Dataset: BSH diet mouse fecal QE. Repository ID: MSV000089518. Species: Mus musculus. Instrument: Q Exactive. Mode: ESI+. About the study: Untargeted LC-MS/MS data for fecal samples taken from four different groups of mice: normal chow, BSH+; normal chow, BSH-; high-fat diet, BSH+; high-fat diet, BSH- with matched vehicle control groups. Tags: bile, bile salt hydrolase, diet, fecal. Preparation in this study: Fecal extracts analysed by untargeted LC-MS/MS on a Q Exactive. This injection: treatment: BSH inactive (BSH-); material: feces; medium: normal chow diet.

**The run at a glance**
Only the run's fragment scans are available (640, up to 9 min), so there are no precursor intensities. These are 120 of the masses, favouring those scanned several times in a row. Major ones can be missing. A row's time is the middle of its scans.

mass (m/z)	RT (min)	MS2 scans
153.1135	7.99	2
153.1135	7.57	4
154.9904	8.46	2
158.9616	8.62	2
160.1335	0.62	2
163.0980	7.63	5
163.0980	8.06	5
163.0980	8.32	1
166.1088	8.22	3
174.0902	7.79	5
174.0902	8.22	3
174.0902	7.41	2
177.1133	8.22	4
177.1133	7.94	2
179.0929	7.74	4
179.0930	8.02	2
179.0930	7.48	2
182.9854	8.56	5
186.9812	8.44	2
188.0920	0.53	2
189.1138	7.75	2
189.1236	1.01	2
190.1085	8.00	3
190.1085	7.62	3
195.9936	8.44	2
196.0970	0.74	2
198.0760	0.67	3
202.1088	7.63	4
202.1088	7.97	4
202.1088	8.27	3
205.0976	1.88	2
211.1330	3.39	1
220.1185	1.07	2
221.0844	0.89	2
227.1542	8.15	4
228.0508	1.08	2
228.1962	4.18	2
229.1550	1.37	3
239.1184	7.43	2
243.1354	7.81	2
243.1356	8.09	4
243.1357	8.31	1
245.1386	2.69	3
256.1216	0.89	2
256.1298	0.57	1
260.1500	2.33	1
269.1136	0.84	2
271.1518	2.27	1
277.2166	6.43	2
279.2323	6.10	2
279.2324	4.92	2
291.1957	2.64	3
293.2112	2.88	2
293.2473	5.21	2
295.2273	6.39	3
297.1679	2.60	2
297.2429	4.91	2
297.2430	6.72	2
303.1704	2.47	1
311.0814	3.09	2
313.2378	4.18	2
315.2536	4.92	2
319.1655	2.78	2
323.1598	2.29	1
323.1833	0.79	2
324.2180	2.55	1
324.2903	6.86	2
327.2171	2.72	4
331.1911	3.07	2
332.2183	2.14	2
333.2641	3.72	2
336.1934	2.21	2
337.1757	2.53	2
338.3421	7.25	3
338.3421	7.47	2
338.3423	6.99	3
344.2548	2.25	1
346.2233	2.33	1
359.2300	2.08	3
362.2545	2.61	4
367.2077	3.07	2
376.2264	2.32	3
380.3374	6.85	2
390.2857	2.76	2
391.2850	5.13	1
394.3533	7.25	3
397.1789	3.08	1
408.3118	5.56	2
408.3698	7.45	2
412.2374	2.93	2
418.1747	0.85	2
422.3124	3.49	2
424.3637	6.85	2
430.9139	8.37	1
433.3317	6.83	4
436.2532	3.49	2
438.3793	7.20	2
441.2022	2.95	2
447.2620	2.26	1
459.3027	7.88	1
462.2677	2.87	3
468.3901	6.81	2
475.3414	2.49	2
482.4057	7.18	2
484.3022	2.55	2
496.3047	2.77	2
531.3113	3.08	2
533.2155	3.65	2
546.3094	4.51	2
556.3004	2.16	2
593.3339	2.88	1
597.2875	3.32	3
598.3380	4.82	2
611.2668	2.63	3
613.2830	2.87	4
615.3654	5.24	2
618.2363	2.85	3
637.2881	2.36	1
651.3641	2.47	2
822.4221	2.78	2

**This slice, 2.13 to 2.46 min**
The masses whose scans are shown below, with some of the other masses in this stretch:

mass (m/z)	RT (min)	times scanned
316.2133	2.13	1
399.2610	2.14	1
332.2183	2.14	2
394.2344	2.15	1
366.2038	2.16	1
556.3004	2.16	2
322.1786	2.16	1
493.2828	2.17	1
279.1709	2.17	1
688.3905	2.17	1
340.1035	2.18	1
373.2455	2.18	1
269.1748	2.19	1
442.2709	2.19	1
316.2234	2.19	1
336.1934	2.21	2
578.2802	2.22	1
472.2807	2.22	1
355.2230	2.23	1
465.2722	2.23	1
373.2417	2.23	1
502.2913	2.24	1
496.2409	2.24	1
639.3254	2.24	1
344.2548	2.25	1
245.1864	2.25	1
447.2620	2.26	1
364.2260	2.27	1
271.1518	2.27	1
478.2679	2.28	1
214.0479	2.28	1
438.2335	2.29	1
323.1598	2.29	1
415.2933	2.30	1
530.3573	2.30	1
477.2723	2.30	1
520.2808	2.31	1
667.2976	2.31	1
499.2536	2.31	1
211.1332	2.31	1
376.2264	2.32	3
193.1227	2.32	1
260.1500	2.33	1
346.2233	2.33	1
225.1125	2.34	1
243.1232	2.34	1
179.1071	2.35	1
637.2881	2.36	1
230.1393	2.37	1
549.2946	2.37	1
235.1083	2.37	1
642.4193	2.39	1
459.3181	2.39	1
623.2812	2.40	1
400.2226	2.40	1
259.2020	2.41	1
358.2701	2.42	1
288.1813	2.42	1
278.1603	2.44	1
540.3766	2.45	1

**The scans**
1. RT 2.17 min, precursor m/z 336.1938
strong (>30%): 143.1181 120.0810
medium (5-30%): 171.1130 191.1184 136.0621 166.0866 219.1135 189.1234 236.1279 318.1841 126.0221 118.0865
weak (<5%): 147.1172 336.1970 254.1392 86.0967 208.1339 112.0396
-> Assigned ions: 191.1184 C11H15N2O+, 171.1130 C8H15N2O2+, 143.1181 C7H15N2O+, 120.0810 C8H10N+. Ion C17H26N3O4+, likely [M+H]+ of C17H25N3O4; structure open. Confidence 0.94.
Structure candidates for C17H25N3O4 [M+H]+, most likely first: 0.19 Gly-Leu-Phe, CC(C)CC(NC(=O)CN)C(=O)NC(Cc1ccccc1)C(=O)O; 0.05 Leu-Gly-Phe, CC(C)CC(N)C(=O)NCC(=O)NC(Cc1ccccc1)C(=O)O; 0.04 Val-Ala-Phe, CC(NC(=O)C(N)C(C)C)C(=O)NC(Cc1ccccc1)C(=O)O; 0.72 none of these

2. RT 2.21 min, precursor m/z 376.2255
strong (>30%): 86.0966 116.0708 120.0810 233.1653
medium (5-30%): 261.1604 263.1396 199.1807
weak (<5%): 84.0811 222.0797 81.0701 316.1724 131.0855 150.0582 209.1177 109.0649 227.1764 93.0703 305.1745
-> Peaks explained: 120.0810 C8H10N+, 116.0708 C5H10NO2+, 86.0966 C5H12N+. [M+H]+ of C20H29N3O4; a weak lead is Leu-Phe-Pro, CC(C)CC(N)C(=O)NC(Cc1ccccc1)C(=O)N1CCCC1C(=O)O or something close to it. Confidence 0.52.
Structure candidates for C20H29N3O4 [M+H]+, most likely first: 0.25 Leu-Phe-Pro, CC(C)CC(N)C(=O)NC(Cc1ccccc1)C(=O)N1CCCC1C(=O)O; 0.09 Ile-Phe-Pro, CCC(C)C(N)C(=O)NC(Cc1ccccc1)C(=O)N1CCCC1C(=O)O; 0.04 Phe-Leu-Pro, CC(C)CC(NC(=O)C(N)Cc1ccccc1)C(=O)N1CCCC1C(=O)O; 0.04 Phe-Ile-Pro, CCC(C)C(NC(=O)C(N)Cc1ccccc1)C(=O)N1CCCC1C(=O)O; 0.58 none of these

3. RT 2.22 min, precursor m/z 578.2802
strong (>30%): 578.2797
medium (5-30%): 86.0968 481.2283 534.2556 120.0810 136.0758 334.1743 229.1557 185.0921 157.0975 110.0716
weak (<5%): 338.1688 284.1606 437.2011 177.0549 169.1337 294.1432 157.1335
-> Ion C25H41N5NaO9+, likely [M+Na]+ of C25H41N5O9; structure open. Another ion of the same compound would help confirm this. Confidence 0.91.

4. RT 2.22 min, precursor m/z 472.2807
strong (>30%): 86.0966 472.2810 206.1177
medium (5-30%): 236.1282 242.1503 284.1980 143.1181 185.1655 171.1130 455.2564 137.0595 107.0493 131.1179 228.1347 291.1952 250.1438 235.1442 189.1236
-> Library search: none. Ranked ion formulas (unconfirmed): C26H38N3O5+ 0.75. Top candidate: [M+H]+ of C26H37N3O5. Under C26H38N3O5+: assigned product ions: 236.1282 C13H18NO3+, 206.1177 C12H16NO2+, 86.0966 C5H12N+.

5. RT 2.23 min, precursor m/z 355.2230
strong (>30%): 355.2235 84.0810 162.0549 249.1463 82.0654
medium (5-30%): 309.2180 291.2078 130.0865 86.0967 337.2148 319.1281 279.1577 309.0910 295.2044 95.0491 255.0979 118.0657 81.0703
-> Fragment formulas: 162.0549 C9H8NO2+, 84.0810 C5H10N+. Ion formula probably C18H31N2O5+. Confidence 0.83.

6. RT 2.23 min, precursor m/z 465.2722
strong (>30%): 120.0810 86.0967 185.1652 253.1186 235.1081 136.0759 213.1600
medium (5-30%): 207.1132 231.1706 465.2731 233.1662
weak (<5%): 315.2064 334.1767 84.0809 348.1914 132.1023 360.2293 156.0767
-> Assigned ions: 185.1652 C10H21N2O+, 120.0810 C8H10N+, 86.0967 C5H12N+. Ion C23H37N4O6+, likely [M+H]+ of C23H36N4O6; structure open. Confidence 0.95. Likely class: Polypeptides.
Structure candidates for C23H36N4O6 [M+H]+, most likely first: 0.13 CC(C)CC(NC(=O)C(N)C(C)C)C(=O)NC(Cc1ccccc1)C(=O)NC(CO)C(=O)O (in silico); 0.05 CCC(C)C(NC(=O)C(N)C(C)C)C(=O)NC(Cc1ccccc1)C(=O)NC(CO)C(=O)O (in silico); 0.82 none of these

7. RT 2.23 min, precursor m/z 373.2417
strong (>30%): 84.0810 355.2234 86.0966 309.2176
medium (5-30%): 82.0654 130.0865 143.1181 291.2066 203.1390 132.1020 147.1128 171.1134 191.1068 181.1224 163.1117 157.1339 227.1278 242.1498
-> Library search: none. No formula scored well. Small ions: 143.1181 C7H15N2O+, 130.0865 C6H12NO2+, 86.0966 C5H12N+, 84.0810 C5H10N+, 82.0654 C5H8N+. Often a marker: 86.0966 (leucine or isoleucine immonium), 84.0810 (lysine or pipecolate immonium); isomers are possible.

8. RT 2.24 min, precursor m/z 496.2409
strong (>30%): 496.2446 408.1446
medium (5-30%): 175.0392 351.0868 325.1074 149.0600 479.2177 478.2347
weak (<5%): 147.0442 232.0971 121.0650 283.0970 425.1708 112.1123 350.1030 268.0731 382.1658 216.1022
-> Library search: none. No formula scored well. Small ions: 121.0650 C8H9O+, 112.1123 C7H14N+.

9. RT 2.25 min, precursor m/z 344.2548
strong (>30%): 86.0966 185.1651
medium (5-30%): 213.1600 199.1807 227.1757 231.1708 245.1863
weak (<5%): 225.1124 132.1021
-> Assigned ions: 185.1651 C10H21N2O+, 86.0966 C5H12N+. [M+H]+ of C17H33N3O4; a weak lead is Val-Leu-Ile, CCC(C)C(NC(=O)C(CC(C)C)NC(=O)C(N)C(C)C)C(=O)O or something close to it. Confidence 0.51. Likely class: Polypeptides.

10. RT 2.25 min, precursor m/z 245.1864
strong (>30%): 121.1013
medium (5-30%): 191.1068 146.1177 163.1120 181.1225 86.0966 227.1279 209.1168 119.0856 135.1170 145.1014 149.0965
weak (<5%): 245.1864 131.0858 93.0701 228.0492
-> Fragments: 181.1225 C11H17O2+, 163.1120 C11H15O+, 146.1177 C7H16NO2+, 121.1013 C9H13+, 119.0856 C9H11+, 86.0966 C5H12N+. Ion C12H25N2O3+, likely [M+H]+ of C12H24N2O3; structure open. Confidence 0.85. Likely class: Carboxylic acids and derivatives.

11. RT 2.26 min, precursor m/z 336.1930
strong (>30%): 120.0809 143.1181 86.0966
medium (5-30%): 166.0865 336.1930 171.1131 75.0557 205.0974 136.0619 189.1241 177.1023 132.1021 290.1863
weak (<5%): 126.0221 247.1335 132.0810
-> Fragments: 171.1131 C8H15N2O2+, 166.0865 C9H12NO2+, 143.1181 C7H15N2O+, 120.0809 C8H10N+, 86.0966 C5H12N+, 75.0557 C2H7N2O+. [M+H]+ of C17H25N3O4; a weak lead is Gly-Leu-Phe, CC(C)CC(NC(=O)CN)C(=O)NC(Cc1ccccc1)C(=O)O or something close to it. Confidence 0.51.
Structure candidates for C17H25N3O4 [M+H]+, most likely first: 0.29 Gly-Leu-Phe, CC(C)CC(NC(=O)CN)C(=O)NC(Cc1ccccc1)C(=O)O; 0.05 Gly-Phe-Leu, CC(C)CC(NC(=O)C(Cc1ccccc1)NC(=O)CN)C(=O)O; 0.05 Gly-Phe-Ile, CCC(C)C(NC(=O)C(Cc1ccccc1)NC(=O)CN)C(=O)O; 0.05 Gly-Ile-Phe, CCC(C)C(NC(=O)CN)C(=O)NC(Cc1ccccc1)C(=O)O; 0.56 none of these

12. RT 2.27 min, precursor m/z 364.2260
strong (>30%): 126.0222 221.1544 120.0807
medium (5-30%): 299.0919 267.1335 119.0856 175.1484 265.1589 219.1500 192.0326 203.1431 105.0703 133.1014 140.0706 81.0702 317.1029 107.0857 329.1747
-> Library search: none. No formula scored well. Small ions: 140.0706 C7H10NO2+, 133.1014 C10H13+, 120.0807 C8H10N+, 119.0856 C9H11+, 105.0703 C8H9+. Often a marker: 120.0807 (phenylalanine immonium); isomers are possible.

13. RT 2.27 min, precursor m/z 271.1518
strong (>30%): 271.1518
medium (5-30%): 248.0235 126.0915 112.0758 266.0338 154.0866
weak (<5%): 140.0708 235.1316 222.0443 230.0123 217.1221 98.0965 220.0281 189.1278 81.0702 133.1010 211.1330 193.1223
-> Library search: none. No formula scored well. Neutral losses: 2 H2O to 235.1316. Small ions: 133.1010 C10H13+, 126.0915 C7H12NO+, 112.0758 C6H10NO+, 98.0965 C6H12N+, 81.0702 C6H9+.

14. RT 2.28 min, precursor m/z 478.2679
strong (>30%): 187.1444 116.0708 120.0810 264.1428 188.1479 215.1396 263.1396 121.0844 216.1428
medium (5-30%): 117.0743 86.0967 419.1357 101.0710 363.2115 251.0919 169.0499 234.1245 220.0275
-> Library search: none. No formula scored well. Small ions: 169.0499 C8H9O4+, 120.0810 C8H10N+, 116.0708 C5H10NO2+, 101.0710 C4H9N2O+, 86.0967 C5H12N+. Often a marker: 120.0810 (phenylalanine immonium), 86.0967 (leucine or isoleucine immonium); isomers are possible.

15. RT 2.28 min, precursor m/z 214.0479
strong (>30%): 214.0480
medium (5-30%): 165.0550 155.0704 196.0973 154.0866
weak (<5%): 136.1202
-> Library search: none. No formula scored well.

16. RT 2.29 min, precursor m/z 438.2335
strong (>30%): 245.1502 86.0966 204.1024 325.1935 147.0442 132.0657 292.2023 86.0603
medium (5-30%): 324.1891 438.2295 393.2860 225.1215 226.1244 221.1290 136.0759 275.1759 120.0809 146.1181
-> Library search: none. No formula scored well. Small ions: 136.0759 C8H10NO+, 132.0657 C5H10NO3+, 120.0809 C8H10N+, 86.0966 C5H12N+, 86.0603 C4H8NO+. Often a marker: 136.0759 (tyrosine immonium), 86.0966 (leucine or isoleucine immonium); isomers are possible.

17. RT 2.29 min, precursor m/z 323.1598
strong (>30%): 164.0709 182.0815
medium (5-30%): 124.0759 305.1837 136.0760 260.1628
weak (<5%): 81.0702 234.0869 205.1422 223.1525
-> Fragment formulas: 182.0815 C9H12NO3+, 164.0709 C9H10NO2+, 124.0759 C7H10NO+. Ion formula probably C16H23N2O5+. Confidence 0.51.

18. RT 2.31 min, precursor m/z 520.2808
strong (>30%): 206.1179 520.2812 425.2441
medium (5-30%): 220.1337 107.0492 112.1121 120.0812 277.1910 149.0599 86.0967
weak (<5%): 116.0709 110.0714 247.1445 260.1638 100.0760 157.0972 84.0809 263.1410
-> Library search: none. Ranked ion formulas (unconfirmed): C30H38N3O5+ 0.28. Small ions: 120.0812 C8H10N+, 112.1121 C7H14N+, 107.0492 C7H7O+, 86.0967 C5H12N+.

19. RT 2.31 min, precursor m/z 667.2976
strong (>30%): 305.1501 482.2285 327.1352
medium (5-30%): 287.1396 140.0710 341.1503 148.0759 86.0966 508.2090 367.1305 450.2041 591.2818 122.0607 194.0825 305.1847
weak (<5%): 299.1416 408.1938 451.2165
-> Peaks explained: 482.2285 C26H32N3O6+, 327.1352 C18H19N2O4+, 305.1501 C16H21N2O4+. Ion C34H43N4O10+, likely [M+H]+ of C34H42N4O10; structure open. Confidence 0.74.
Structure candidates for C34H42N4O10 [M+H]+, most likely first: 0.07 COC(=O)C1C(=O)c2c([nH]c(CC3NC(=O)C(C)=C3CCO)c2C)C1c1[nH]c(CC2NC(=O)C(C(O)CO)=C2C)c(C)c1CCC(=O)O (in silico); 0.03 Cc1c(C=O)[nH]c(Cc2[nH]c3c(c2C)C(=O)C(C(=O)O)C3c2[nH]c(CC3NC(=O)C(C(O)CO)C3C)c(C)c2CCC(=O)O)c1CCO (in silico); 0.90 none of these

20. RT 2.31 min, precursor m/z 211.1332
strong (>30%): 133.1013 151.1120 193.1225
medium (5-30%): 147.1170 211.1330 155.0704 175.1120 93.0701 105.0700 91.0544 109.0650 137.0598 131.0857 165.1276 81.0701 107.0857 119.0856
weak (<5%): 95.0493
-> Fragment formulas: 151.1120 C10H15O+, 133.1013 C10H13+. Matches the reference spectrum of Jasmonic acid. Formula C12H18O3, ion [M+H]+, structure CCC=CCC1C(=O)CCC1CC(=O)O. Belongs to Lipids and lipid-like molecules > Fatty Acyls.

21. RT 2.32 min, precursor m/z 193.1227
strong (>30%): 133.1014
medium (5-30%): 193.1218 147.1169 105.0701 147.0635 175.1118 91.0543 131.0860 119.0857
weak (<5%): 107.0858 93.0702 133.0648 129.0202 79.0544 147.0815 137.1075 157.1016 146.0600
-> Elutes with scan 20, and together they fit one molecule, C12H18O3, as [M+H]+ there and [M+H-H2O]+ here. That would make the ion C12H17O2+.

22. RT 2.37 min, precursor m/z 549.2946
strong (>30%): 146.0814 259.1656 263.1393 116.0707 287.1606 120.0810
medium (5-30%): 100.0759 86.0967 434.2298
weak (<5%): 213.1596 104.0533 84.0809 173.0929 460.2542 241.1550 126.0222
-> Fragment formulas: 287.1606 C13H23N2O5+, 263.1393 C14H19N2O3+, 259.1656 C12H23N2O4+, 146.0814 C6H12NO3+, 120.0810 C8H10N+, 116.0707 C5H10NO2+. Ion C27H41N4O8+, likely [M+H]+ of C27H40N4O8; structure open. Confidence 0.96. Likely class: Carboxylic acids and derivatives.

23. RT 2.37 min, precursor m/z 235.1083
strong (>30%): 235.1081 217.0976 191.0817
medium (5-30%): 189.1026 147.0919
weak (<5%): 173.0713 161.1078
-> Fragment formulas: 217.0976 C12H13N2O2+, 191.0817 C10H11N2O2+, 189.1026 C11H13N2O+. [M+H]+ of C12H14N2O3; best candidate, uncertain: 4-(2-hydroxyethyl)-6,7-dimethyl-1H-quinoxaline-2,3-dione, Cc1cc2[nH]c(=O)c(=O)n(CCO)c2cc1C. Confidence 0.56.
Structure candidates for C12H14N2O3 [M+H]+, most likely first: 0.56 4-(2-hydroxyethyl)-6,7-dimethyl-1H-quinoxaline-2,3-dione, Cc1cc2[nH]c(=O)c(=O)n(CCO)c2cc1C; 0.44 none of these

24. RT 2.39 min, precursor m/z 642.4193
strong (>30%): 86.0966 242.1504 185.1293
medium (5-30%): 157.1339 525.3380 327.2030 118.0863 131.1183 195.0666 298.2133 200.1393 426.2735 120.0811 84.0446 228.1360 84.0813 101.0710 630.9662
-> Assigned product ions: 242.1504 C11H20N3O3+, 86.0966 C5H12N+. Ion C30H56N7O8+, likely [M+H]+ of C30H55N7O8; structure open. Confidence 0.92. Likely class: Carboxylic acids and derivatives.

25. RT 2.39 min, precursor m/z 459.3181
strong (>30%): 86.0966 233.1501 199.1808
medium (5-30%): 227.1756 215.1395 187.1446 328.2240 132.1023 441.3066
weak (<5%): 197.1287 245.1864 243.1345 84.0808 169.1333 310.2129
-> Assigned product ions: 233.1501 C10H21N2O4+, 227.1756 C12H23N2O2+, 215.1395 C10H19N2O3+, 199.1808 C11H23N2O+, 187.1446 C9H19N2O2+, 86.0966 C5H12N+. Ion C22H43N4O6+, likely [M+H]+ of C22H42N4O6; structure open. Confidence 0.98. Likely class: Polypeptides.

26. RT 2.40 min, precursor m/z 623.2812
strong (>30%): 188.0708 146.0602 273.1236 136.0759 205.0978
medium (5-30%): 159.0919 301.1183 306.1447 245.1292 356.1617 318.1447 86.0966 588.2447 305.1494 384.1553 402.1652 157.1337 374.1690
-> Peaks explained: 273.1236 C15H17N2O3+, 205.0978 C11H13N2O2+, 188.0708 C11H10NO2+, 159.0919 C10H11N2+, 146.0602 C9H8NO+, 136.0759 C8H10NO+. Ion formula probably C31H39N6O8+. Confidence 0.76.

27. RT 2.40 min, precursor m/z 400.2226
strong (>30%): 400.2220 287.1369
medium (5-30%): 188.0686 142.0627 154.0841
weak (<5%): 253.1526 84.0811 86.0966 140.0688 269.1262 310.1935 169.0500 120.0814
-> Ion C20H31N3NaO4+, likely [M+Na]+ of C20H31N3O4; structure open. This scan alone may not settle the call. Confidence 0.71.

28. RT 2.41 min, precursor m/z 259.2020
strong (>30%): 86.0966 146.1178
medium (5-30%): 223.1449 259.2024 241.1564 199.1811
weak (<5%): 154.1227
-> Peaks explained: 146.1178 C7H16NO2+, 86.0966 C5H12N+. [M+H]+ of C13H26N2O3; a weak lead is Leu-leu-ome, COC(=O)C(CC(C)C)NC(=O)C(N)CC(C)C or something close to it. Confidence 0.52. Likely class: Carboxylic acids and derivatives.

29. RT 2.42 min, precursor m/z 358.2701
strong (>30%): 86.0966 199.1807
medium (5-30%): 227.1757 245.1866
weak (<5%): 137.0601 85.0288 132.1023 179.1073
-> Ion C18H36N3O4+, likely [M+H]+ of C18H35N3O4; structure open. Confidence 0.98.
Structure candidates for C18H35N3O4 [M+H]+, most likely first: 0.15 Leu-leu-leu, CC(C)CC(N)C(=O)NC(CC(C)C)C(=O)NC(CC(C)C)C(=O)O; 0.04 Ile-Ile-Ile, CCC(C)C(N)C(=O)NC(C(=O)NC(C(=O)O)C(C)CC)C(C)CC; 0.81 none of these

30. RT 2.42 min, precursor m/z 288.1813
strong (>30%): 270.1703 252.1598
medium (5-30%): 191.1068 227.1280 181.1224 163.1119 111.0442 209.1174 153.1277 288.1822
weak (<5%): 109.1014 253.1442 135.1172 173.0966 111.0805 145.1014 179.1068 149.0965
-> Fragments: 270.1703 C14H24NO4+, 252.1598 C14H22NO3+, 191.1068 C12H15O2+. Ion C14H26NO5+, likely [M+H]+ of C14H25NO5; structure open. Confidence 0.97.
Structure candidates for C14H25NO5 [M+H]+, most likely first: 0.16 O=C(O)CCCCCCCC(=O)CCC(=O)NCCO; 0.84 none of these

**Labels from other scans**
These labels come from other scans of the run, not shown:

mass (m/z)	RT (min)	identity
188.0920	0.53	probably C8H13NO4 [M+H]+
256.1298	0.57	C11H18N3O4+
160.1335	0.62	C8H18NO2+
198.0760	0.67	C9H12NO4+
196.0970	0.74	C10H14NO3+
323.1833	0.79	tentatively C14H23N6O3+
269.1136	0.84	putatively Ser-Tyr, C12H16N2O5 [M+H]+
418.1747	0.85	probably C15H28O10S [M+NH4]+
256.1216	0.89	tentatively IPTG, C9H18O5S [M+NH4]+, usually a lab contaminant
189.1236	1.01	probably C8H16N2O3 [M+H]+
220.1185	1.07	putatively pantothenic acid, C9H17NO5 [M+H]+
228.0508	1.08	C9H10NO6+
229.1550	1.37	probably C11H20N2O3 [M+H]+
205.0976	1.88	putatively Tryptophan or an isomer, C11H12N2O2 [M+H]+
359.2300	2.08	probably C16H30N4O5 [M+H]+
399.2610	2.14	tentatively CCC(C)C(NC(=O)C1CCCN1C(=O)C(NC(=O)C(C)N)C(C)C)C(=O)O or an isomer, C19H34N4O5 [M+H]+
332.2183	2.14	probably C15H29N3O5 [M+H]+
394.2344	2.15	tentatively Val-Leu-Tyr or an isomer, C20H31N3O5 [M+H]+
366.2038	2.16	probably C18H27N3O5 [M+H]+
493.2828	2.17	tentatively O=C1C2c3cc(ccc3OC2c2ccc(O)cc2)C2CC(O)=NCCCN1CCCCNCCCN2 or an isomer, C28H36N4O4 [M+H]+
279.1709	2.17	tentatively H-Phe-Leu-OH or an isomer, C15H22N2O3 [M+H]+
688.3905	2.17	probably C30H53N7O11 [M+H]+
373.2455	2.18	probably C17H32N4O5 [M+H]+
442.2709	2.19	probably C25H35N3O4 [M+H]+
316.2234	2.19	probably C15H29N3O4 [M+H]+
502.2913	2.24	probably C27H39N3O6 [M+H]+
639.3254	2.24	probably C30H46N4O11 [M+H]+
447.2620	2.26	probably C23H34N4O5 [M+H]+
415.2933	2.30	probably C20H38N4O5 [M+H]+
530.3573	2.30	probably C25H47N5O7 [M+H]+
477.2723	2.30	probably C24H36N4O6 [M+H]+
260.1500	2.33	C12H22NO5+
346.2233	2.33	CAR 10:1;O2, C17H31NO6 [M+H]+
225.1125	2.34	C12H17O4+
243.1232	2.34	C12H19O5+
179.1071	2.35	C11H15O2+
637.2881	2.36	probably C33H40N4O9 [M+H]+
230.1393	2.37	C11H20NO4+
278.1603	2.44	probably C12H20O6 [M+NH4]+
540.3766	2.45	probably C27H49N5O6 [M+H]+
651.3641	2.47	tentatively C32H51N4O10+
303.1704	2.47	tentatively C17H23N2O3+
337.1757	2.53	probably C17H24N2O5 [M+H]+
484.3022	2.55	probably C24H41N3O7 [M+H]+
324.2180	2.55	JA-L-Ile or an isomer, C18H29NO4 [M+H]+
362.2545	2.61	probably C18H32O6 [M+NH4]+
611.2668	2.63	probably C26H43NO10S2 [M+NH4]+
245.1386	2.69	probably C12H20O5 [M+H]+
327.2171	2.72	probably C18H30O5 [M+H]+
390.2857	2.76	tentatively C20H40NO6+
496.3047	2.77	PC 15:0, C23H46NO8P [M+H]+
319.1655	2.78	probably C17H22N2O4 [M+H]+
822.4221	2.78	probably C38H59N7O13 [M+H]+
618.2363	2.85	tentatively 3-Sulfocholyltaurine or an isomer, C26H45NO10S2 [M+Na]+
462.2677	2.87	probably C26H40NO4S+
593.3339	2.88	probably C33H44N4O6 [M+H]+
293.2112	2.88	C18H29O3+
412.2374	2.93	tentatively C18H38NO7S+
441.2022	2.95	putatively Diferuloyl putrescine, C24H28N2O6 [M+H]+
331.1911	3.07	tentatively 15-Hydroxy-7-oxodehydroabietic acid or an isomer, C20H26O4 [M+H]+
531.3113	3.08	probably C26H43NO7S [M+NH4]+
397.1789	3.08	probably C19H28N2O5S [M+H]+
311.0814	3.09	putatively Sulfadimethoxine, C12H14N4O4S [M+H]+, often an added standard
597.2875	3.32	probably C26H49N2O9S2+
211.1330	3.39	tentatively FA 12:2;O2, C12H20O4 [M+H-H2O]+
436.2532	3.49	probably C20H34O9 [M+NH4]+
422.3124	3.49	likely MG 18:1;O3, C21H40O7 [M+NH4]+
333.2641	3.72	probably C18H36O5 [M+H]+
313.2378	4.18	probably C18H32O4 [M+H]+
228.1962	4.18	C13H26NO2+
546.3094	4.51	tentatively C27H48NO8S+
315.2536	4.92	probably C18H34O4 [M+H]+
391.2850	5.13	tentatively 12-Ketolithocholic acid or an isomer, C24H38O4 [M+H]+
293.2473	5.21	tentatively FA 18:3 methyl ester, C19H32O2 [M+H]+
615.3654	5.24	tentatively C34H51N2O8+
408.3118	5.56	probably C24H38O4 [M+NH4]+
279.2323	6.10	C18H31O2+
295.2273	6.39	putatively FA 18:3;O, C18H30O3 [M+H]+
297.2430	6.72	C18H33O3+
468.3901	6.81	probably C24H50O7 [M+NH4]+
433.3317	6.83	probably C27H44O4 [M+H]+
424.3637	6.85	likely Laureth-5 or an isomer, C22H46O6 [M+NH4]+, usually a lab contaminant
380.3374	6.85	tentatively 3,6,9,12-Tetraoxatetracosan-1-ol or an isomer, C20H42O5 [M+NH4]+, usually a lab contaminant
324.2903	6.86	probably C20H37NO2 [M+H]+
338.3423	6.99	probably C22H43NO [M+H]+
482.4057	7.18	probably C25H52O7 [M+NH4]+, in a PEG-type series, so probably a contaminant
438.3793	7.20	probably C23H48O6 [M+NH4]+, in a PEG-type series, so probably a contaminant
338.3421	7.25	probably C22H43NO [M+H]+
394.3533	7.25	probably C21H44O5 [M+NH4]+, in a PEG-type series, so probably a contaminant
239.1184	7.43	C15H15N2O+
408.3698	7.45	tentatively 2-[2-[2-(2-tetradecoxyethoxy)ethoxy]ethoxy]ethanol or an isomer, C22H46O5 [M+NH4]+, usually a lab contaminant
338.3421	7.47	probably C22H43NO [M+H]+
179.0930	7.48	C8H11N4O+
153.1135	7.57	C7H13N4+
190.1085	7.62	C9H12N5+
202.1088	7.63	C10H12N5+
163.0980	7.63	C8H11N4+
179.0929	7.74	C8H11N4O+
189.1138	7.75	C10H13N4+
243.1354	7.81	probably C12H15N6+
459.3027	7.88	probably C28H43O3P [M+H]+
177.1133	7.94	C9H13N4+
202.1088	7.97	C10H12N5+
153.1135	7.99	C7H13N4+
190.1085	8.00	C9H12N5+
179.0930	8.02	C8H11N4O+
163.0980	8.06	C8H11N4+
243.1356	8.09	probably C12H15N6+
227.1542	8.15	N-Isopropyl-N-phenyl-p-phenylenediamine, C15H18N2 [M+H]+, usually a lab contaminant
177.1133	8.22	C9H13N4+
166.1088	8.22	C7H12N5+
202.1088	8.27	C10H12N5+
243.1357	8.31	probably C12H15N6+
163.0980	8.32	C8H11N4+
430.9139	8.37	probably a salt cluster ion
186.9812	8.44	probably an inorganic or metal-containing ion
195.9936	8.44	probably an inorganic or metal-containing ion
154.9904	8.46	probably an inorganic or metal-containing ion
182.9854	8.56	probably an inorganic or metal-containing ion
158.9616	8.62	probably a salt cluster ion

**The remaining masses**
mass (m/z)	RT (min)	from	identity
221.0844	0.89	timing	probably [M+H-H2O]+ of the molecule that gives 256.1216 (tentatively IPTG), usually a lab contaminant
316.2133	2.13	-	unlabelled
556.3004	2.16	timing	probably [M+H]+ of the molecule that gives 578.2802 (C25H41N5O9)
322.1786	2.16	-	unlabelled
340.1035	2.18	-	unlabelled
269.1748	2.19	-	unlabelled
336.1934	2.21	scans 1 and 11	tentatively Gly-Leu-Phe or an isomer, C17H25N3O4 [M+H]+
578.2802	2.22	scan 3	probably C25H41N5O9 [M+Na]+
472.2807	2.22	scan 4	unlabelled
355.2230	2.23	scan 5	tentatively C18H31N2O5+
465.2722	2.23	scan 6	probably C23H36N4O6 [M+H]+
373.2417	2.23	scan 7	unlabelled
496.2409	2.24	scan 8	unlabelled
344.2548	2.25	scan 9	tentatively Val-Leu-Ile or an isomer, C17H33N3O4 [M+H]+
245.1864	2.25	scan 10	probably C12H24N2O3 [M+H]+
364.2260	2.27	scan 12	unlabelled
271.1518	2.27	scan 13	unlabelled
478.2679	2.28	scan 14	unlabelled
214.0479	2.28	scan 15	unlabelled
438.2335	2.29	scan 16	unlabelled
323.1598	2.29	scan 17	tentatively C16H23N2O5+
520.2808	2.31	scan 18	unlabelled
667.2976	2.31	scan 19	probably C34H42N4O10 [M+H]+
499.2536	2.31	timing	probably [M+Na]+ of the molecule that gives 477.2723 (C24H36N4O6)
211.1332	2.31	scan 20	putatively Jasmonic acid, C12H18O3 [M+H]+
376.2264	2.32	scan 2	tentatively Leu-Phe-Pro or an isomer, C20H29N3O4 [M+H]+
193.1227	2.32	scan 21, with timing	probably [M+H-H2O]+ of the molecule that gives 211.1332 (putatively Jasmonic acid)
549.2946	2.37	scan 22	probably C27H40N4O8 [M+H]+
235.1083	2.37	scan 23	tentatively 4-(2-hydroxyethyl)-6,7-dimethyl-1H-quinoxaline-2,3-dione, C12H14N2O3 [M+H]+
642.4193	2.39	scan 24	probably C30H55N7O8 [M+H]+
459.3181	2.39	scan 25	probably C22H42N4O6 [M+H]+
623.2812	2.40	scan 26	tentatively C31H39N6O8+
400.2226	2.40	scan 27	probably C20H31N3O4 [M+Na]+
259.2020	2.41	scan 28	tentatively Leu-leu-ome or an isomer, C13H26N2O3 [M+H]+
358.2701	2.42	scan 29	probably C18H35N3O4 [M+H]+
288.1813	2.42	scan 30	probably C14H25NO5 [M+H]+
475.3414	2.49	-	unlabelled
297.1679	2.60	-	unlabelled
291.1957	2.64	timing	probably [M+H-2H2O]+ of the molecule that gives 327.2171 (C18H30O5)
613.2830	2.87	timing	probably [M+NH4]+ of the molecule that gives 618.2363 (tentatively 3-Sulfocholyltaurine or an isomer)
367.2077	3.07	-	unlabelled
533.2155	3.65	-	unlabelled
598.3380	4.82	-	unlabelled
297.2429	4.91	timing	probably [M+H-H2O]+ of the molecule that gives 315.2536 (C18H34O4)
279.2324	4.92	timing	probably [M+H-2H2O]+ of the molecule that gives 315.2536 (C18H34O4)
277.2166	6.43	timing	probably [M+H-H2O]+ of the molecule that gives 295.2273 (putatively FA 18:3;O)
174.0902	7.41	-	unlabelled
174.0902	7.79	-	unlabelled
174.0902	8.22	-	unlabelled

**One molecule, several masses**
- At 0.89 min, 2 masses probably come from one molecule, tentatively IPTG (C9H18O5S), usually a lab contaminant: 256.1216 [M+NH4]+ and 221.0844 [M+H-H2O]+.
- At 2.22 min, 2 masses probably come from one molecule, C25H41N5O9: 578.2802 [M+Na]+ and 556.3004 [M+H]+.
- At 2.30 min, 2 masses probably come from one molecule, C24H36N4O6: 477.2723 [M+H]+ and 499.2536 [M+Na]+.
- At 2.31 min, 2 masses probably come from one molecule, putatively Jasmonic acid (C12H18O3): 211.1332 [M+H]+ and 193.1227 [M+H-H2O]+.
- At 2.72 min, 2 masses probably come from one molecule, C18H30O5: 327.2171 [M+H]+ and 291.1957 [M+H-2H2O]+.
- At 2.85 min, 2 masses probably come from one molecule, tentatively 3-Sulfocholyltaurine or an isomer (C26H45NO10S2): 618.2363 [M+Na]+ and 613.2830 [M+NH4]+.
- At 4.92 min, 3 masses probably come from one molecule, C18H34O4: 315.2536 [M+H]+, 297.2429 [M+H-H2O]+ and 279.2324 [M+H-2H2O]+.
- At 6.39 min, 2 masses probably come from one molecule, putatively FA 18:3;O (C18H30O3): 295.2273 [M+H]+ and 277.2166 [M+H-H2O]+.